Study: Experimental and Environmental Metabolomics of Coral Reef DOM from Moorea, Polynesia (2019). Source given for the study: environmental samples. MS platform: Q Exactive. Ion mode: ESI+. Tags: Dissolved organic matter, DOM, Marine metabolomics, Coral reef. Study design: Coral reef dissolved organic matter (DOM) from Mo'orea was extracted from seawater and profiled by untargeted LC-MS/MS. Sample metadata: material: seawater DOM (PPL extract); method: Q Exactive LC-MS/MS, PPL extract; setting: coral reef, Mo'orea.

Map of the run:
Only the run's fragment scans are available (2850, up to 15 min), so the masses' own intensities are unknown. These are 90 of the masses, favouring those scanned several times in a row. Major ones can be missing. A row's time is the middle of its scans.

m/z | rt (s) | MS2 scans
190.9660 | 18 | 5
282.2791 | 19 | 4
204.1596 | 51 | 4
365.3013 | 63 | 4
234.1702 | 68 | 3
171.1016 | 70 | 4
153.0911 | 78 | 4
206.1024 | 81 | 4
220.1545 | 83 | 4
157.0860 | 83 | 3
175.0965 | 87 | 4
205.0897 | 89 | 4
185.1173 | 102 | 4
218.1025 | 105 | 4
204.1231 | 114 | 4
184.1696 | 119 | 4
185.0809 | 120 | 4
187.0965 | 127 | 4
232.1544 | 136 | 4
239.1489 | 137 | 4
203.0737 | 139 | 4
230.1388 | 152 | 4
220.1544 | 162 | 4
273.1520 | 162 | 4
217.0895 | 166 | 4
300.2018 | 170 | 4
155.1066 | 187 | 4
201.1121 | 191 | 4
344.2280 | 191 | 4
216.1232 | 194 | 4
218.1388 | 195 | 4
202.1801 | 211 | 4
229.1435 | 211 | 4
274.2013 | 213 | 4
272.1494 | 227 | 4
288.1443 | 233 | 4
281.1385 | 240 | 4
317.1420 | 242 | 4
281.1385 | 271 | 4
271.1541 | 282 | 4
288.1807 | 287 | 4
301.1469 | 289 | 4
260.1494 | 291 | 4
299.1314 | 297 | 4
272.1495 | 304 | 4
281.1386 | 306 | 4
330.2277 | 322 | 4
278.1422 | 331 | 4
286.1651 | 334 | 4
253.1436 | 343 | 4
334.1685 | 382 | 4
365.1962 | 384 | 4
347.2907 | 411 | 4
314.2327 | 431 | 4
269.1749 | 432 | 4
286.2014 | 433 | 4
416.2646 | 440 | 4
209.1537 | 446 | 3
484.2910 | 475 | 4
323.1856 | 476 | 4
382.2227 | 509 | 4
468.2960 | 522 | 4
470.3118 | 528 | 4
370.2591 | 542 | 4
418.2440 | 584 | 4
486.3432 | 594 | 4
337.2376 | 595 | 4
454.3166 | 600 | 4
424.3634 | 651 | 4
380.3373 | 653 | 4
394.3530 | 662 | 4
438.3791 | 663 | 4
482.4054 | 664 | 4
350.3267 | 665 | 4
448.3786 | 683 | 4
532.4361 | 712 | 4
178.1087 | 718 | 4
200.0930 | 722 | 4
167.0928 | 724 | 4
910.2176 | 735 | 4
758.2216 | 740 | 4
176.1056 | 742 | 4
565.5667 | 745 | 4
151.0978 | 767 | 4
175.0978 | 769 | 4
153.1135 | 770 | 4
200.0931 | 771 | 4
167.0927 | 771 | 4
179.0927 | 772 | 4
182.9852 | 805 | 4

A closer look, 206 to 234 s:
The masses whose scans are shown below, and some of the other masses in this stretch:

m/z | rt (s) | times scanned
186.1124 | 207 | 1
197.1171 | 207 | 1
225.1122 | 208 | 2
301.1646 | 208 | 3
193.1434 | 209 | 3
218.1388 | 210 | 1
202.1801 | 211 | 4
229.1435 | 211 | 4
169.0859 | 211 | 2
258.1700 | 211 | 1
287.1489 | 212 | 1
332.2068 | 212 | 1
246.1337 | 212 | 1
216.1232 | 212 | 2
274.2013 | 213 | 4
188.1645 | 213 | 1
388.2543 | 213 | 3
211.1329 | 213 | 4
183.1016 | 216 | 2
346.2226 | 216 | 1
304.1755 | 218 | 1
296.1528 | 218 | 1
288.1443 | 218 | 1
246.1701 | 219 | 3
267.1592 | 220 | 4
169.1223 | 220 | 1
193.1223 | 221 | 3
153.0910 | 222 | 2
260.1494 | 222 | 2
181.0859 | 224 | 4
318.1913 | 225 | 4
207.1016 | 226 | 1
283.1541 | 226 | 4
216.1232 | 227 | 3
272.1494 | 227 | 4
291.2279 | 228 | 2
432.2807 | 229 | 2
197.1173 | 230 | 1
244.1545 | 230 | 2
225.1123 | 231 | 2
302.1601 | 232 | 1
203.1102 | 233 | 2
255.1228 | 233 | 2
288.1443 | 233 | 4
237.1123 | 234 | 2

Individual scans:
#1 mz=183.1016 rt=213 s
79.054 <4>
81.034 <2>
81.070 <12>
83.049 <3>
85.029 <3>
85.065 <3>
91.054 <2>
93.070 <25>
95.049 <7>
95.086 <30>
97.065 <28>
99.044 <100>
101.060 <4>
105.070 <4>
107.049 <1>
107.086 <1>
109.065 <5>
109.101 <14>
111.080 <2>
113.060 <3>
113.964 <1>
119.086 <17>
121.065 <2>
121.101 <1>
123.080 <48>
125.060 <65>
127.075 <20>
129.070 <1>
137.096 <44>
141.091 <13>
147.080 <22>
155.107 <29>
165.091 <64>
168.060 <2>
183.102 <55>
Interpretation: Ion formula C10H15O3+; adduct and structure open. (p = 1.00)

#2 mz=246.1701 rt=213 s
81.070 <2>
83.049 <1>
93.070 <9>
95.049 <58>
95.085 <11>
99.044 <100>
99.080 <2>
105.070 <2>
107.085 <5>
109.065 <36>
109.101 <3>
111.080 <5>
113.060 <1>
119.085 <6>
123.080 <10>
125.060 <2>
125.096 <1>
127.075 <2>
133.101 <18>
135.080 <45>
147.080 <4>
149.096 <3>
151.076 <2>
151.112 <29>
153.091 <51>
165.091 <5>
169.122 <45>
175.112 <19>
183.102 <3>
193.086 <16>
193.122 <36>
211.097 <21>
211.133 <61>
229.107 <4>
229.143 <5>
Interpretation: Assigned product ions: 211.133 C12H19O3+, 99.044 C5H7O2+, 95.049 C6H7O+. Ion formula C12H24NO4+; adduct and structure open. (p = 1.00)

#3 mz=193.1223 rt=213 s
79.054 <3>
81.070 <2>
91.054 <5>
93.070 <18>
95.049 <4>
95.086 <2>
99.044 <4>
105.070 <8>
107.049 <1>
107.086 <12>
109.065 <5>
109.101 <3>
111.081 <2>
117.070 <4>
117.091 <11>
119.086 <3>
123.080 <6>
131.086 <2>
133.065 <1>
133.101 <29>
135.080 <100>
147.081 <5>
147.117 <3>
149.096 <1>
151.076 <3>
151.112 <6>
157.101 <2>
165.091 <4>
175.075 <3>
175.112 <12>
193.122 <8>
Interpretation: Peaks explained: 175.112 C12H15O+, 117.091 C6H13O2+, 107.086 C8H11+, 93.070 C7H9+. Ion formula C12H17O2+; adduct and structure open. (p = 1.00)

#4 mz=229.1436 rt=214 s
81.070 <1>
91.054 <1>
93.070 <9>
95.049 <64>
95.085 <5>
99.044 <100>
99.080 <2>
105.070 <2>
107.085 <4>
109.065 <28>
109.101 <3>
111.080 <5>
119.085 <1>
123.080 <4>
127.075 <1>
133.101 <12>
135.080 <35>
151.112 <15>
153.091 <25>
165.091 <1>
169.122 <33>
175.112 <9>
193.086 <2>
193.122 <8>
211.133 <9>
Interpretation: Peaks explained: 169.122 C10H17O2+, 99.044 C5H7O2+, 95.049 C6H7O+. Likely formula C12H20O4 ([M+H]+, ion C12H21O4+). (p = 0.96)

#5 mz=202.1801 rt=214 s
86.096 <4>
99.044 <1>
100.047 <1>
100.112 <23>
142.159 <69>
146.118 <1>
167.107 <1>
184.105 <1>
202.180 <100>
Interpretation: Assigned product ions: 142.159 C9H20N+, 100.112 C6H14N+, 86.096 C5H12N+. Likely formula C11H23NO2 ([M+H]+, ion C11H24NO2+). (p = 0.98) Class: Carboxylic acids and derivatives.

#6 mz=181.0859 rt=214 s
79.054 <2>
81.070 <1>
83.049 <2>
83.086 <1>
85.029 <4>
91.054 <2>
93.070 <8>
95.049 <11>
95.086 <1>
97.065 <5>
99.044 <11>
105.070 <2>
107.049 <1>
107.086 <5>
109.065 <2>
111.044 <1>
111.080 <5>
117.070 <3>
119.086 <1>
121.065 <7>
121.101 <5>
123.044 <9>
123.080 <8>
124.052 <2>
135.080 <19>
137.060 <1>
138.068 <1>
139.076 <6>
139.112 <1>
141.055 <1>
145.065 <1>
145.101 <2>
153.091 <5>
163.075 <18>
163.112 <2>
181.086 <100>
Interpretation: Assigned product ions: 163.075 C10H11O2+, 99.044 C5H7O2+, 95.049 C6H7O+. Ion formula C10H13O3+; adduct and structure open. (p = 1.00)

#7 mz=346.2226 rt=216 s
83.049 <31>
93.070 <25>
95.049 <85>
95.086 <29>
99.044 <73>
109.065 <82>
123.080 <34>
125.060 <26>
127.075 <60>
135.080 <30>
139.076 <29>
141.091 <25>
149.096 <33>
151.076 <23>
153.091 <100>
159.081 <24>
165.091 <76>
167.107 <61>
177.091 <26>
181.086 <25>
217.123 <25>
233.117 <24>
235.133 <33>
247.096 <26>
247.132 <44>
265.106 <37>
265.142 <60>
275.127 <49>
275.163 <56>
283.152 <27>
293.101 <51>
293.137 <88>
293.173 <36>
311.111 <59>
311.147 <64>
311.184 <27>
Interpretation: Fragment formulas: 153.091 C9H13O2+, 109.065 C7H9O+, 95.049 C6H7O+. Likely formula C17H28O6 ([M+NH4]+, ion C17H32NO6+). (p = 0.97)

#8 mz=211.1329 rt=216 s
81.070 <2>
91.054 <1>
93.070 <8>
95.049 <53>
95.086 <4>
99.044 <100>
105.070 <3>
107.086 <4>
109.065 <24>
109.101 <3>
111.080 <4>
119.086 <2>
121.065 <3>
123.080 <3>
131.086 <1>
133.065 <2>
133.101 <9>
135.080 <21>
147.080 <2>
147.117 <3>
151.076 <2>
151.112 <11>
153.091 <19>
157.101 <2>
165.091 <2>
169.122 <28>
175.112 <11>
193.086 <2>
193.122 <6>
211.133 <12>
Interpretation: Assigned ions: 169.122 C10H17O2+, 153.091 C9H13O2+, 151.112 C10H15O+, 109.065 C7H9O+, 99.044 C5H7O2+, 95.049 C6H7O+. Ion formula C12H19O3+; adduct and structure open. (p = 1.00)

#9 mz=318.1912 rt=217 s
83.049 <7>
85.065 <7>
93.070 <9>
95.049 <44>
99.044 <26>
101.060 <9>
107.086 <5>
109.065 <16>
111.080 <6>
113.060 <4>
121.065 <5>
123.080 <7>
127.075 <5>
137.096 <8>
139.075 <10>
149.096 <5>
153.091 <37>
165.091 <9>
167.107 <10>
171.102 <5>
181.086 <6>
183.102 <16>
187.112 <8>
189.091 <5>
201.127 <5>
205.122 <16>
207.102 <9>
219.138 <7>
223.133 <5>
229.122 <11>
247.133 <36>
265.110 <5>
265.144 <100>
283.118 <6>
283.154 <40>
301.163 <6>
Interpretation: Fragments: 283.154 C15H23O5+, 265.144 C15H21O4+, 95.049 C6H7O+. Ion formula C15H28NO6+; adduct and structure open. (p = 0.99)

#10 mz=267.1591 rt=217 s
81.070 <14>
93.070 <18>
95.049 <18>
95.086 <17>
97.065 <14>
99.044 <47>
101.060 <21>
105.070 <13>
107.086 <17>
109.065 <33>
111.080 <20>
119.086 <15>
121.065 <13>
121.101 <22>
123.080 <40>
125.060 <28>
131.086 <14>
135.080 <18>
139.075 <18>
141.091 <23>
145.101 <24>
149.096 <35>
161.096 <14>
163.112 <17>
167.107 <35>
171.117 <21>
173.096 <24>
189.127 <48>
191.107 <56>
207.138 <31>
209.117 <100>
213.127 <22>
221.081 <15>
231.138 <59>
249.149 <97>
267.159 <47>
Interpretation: Fragment formulas: 249.149 C15H21O3+, 209.117 C12H17O3+. Ion formula C15H23O4+; adduct and structure open. (p = 1.00)

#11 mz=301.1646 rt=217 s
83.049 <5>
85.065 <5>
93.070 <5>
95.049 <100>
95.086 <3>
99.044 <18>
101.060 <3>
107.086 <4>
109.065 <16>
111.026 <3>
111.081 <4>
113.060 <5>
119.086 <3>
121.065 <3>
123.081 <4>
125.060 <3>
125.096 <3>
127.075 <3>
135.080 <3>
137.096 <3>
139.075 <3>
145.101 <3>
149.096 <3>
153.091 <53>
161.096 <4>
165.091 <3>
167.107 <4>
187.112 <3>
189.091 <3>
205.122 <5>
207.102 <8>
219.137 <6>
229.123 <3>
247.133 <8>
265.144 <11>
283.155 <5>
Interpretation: Likely formula C15H24O6 ([M+H]+, ion C15H25O6+). (p = 0.86)

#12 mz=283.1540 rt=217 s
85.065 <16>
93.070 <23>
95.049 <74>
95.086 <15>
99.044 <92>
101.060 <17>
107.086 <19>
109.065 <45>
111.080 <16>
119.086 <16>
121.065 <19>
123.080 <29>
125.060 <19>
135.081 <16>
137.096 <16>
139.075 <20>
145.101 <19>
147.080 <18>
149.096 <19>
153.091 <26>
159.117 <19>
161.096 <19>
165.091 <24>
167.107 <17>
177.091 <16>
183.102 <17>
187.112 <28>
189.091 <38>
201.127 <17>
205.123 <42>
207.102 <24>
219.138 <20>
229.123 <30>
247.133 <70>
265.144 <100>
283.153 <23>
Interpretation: Assigned product ions: 265.144 C15H21O4+, 99.044 C5H7O2+. Ion formula C15H23O5+; adduct and structure open. (p = 1.00)

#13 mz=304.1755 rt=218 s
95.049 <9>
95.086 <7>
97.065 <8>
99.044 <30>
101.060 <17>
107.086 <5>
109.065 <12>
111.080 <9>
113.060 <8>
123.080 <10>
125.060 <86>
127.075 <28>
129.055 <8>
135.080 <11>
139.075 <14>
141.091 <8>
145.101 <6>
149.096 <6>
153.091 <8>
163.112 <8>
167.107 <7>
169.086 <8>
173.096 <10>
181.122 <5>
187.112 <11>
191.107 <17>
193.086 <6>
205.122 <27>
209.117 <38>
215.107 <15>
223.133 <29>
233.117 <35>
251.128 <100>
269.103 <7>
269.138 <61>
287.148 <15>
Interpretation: Peaks explained: 269.138 C14H21O5+, 251.128 C14H19O4+, 209.117 C12H17O3+, 125.060 C7H9O2+. Likely formula C14H22O6 ([M+NH4]+, ion C14H26NO6+). (p = 0.99)

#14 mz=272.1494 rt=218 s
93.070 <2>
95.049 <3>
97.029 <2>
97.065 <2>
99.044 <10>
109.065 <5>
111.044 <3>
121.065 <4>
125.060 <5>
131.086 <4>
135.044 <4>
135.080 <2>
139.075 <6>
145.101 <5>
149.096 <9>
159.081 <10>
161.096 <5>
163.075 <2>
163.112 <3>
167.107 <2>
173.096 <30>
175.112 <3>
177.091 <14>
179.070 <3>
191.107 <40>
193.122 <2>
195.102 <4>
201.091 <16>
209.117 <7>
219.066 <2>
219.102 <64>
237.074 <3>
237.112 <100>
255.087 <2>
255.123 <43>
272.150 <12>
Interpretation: Fragments: 255.123 C13H19O5+, 237.112 C13H17O4+, 219.102 C13H15O3+, 201.091 C13H13O2+, 191.107 C12H15O2+, 173.096 C12H13O+. Likely formula C13H18O5 ([M+NH4]+, ion C13H22NO5+). (p = 0.95)

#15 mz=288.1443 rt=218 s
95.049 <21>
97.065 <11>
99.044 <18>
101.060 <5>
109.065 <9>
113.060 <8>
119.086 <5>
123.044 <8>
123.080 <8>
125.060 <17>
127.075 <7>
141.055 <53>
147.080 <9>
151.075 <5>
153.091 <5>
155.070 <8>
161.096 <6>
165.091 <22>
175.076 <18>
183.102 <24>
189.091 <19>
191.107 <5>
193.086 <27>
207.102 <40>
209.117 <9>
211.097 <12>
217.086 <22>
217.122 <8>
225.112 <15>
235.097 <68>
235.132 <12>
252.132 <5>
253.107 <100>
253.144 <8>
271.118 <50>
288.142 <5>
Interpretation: Assigned ions: 271.118 C13H19O6+, 253.107 C13H17O5+, 235.097 C13H15O4+, 207.102 C12H15O3+, 193.086 C11H13O3+, 141.055 C7H9O3+. Likely formula C13H18O6 ([M+NH4]+, ion C13H22NO6+). (p = 0.99)

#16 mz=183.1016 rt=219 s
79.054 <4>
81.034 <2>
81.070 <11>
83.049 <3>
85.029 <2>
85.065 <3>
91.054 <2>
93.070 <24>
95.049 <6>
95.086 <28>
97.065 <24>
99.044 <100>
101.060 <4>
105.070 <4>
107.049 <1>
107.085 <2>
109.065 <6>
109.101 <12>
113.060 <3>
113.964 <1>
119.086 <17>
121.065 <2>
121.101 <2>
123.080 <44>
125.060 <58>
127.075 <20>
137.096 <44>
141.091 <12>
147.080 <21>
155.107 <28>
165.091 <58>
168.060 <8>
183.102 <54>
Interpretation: Peaks explained: 155.107 C9H15O2+, 137.096 C9H13O+, 125.060 C7H9O2+, 99.044 C5H7O2+. Ion formula C10H15O3+; adduct and structure open. (p = 1.00)

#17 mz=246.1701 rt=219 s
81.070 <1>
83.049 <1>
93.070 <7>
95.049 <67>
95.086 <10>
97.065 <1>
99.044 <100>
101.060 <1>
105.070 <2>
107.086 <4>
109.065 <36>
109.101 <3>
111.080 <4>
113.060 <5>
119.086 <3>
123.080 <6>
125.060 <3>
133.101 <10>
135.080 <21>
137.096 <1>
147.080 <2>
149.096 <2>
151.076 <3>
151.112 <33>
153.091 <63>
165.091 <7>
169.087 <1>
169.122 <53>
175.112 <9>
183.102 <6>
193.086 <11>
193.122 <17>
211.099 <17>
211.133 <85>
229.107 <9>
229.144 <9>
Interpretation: Fragments: 211.133 C12H19O3+, 99.044 C5H7O2+. Ion formula C12H24NO4+; adduct and structure open. (p = 1.00)

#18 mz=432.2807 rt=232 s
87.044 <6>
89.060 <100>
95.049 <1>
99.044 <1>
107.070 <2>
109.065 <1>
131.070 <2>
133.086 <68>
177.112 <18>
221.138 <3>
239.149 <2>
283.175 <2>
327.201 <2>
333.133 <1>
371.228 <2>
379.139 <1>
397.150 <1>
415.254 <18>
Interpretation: Neutral losses: NH3 to 415.254. Assigned ions: 415.254 C18H39O10+, 177.112 C8H17O4+, 89.060 C4H9O2+, 87.044 C4H7O2+. [M+NH4]+ of C18H38O10, probably Nonaethylene glycol, OCCOCCOCCOCCOCCOCCOCCOCCOCCO. (p = 0.88). Class: Organooxygen compounds.
Possible structures for C18H38O10 [M+NH4]+ (probability): Nonaethylene glycol, OCCOCCOCCOCCOCCOCCOCCOCCOCCO (88%); something else (12%)

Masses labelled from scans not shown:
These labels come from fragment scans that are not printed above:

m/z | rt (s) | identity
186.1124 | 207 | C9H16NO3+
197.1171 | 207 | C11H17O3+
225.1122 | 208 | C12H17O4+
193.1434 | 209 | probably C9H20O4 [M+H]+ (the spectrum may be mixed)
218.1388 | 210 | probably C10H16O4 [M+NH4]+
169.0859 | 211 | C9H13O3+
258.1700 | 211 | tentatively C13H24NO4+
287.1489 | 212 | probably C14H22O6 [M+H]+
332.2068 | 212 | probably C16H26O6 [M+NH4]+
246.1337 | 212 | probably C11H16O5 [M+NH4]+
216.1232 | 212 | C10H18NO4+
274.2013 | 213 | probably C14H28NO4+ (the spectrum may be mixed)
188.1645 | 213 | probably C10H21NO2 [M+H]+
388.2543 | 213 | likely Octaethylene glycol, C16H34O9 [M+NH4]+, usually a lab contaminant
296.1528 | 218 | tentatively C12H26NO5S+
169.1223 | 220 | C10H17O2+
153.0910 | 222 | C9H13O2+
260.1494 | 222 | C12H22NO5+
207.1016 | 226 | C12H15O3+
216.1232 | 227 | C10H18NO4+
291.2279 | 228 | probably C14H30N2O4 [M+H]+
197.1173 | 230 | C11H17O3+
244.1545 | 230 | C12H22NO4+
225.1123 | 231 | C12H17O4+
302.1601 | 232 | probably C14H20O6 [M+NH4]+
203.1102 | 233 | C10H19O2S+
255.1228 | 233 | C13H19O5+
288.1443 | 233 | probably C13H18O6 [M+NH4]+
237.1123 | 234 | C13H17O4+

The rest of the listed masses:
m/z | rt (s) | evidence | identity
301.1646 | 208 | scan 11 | probably C15H24O6 [M+H]+
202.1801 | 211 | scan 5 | probably C11H23NO2 [M+H]+
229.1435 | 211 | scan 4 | probably C12H20O4 [M+H]+
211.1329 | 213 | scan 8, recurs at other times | C12H19O3+ (perhaps background, or a peak's tail)
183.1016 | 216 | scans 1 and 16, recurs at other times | C10H15O3+ (perhaps background, or a peak's tail)
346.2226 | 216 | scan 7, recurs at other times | probably C17H28O6 [M+NH4]+ (perhaps background, or a peak's tail)
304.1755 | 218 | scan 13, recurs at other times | probably C14H22O6 [M+NH4]+ (perhaps background, or a peak's tail)
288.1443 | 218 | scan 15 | probably C13H18O6 [M+NH4]+
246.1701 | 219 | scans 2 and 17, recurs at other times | C12H24NO4+ (perhaps background, or a peak's tail)
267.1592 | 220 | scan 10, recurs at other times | C15H23O4+ (perhaps background, or a peak's tail)
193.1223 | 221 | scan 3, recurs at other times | C12H17O2+ (perhaps background, or a peak's tail)
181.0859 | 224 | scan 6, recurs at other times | C10H13O3+ (perhaps background, or a peak's tail)
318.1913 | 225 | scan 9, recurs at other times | C15H28NO6+ (perhaps background, or a peak's tail)
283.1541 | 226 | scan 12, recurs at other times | C15H23O5+ (perhaps background, or a peak's tail)
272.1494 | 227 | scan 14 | probably C13H18O5 [M+NH4]+
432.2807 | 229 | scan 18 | likely Nonaethylene glycol, C18H38O10 [M+NH4]+, usually a lab contaminant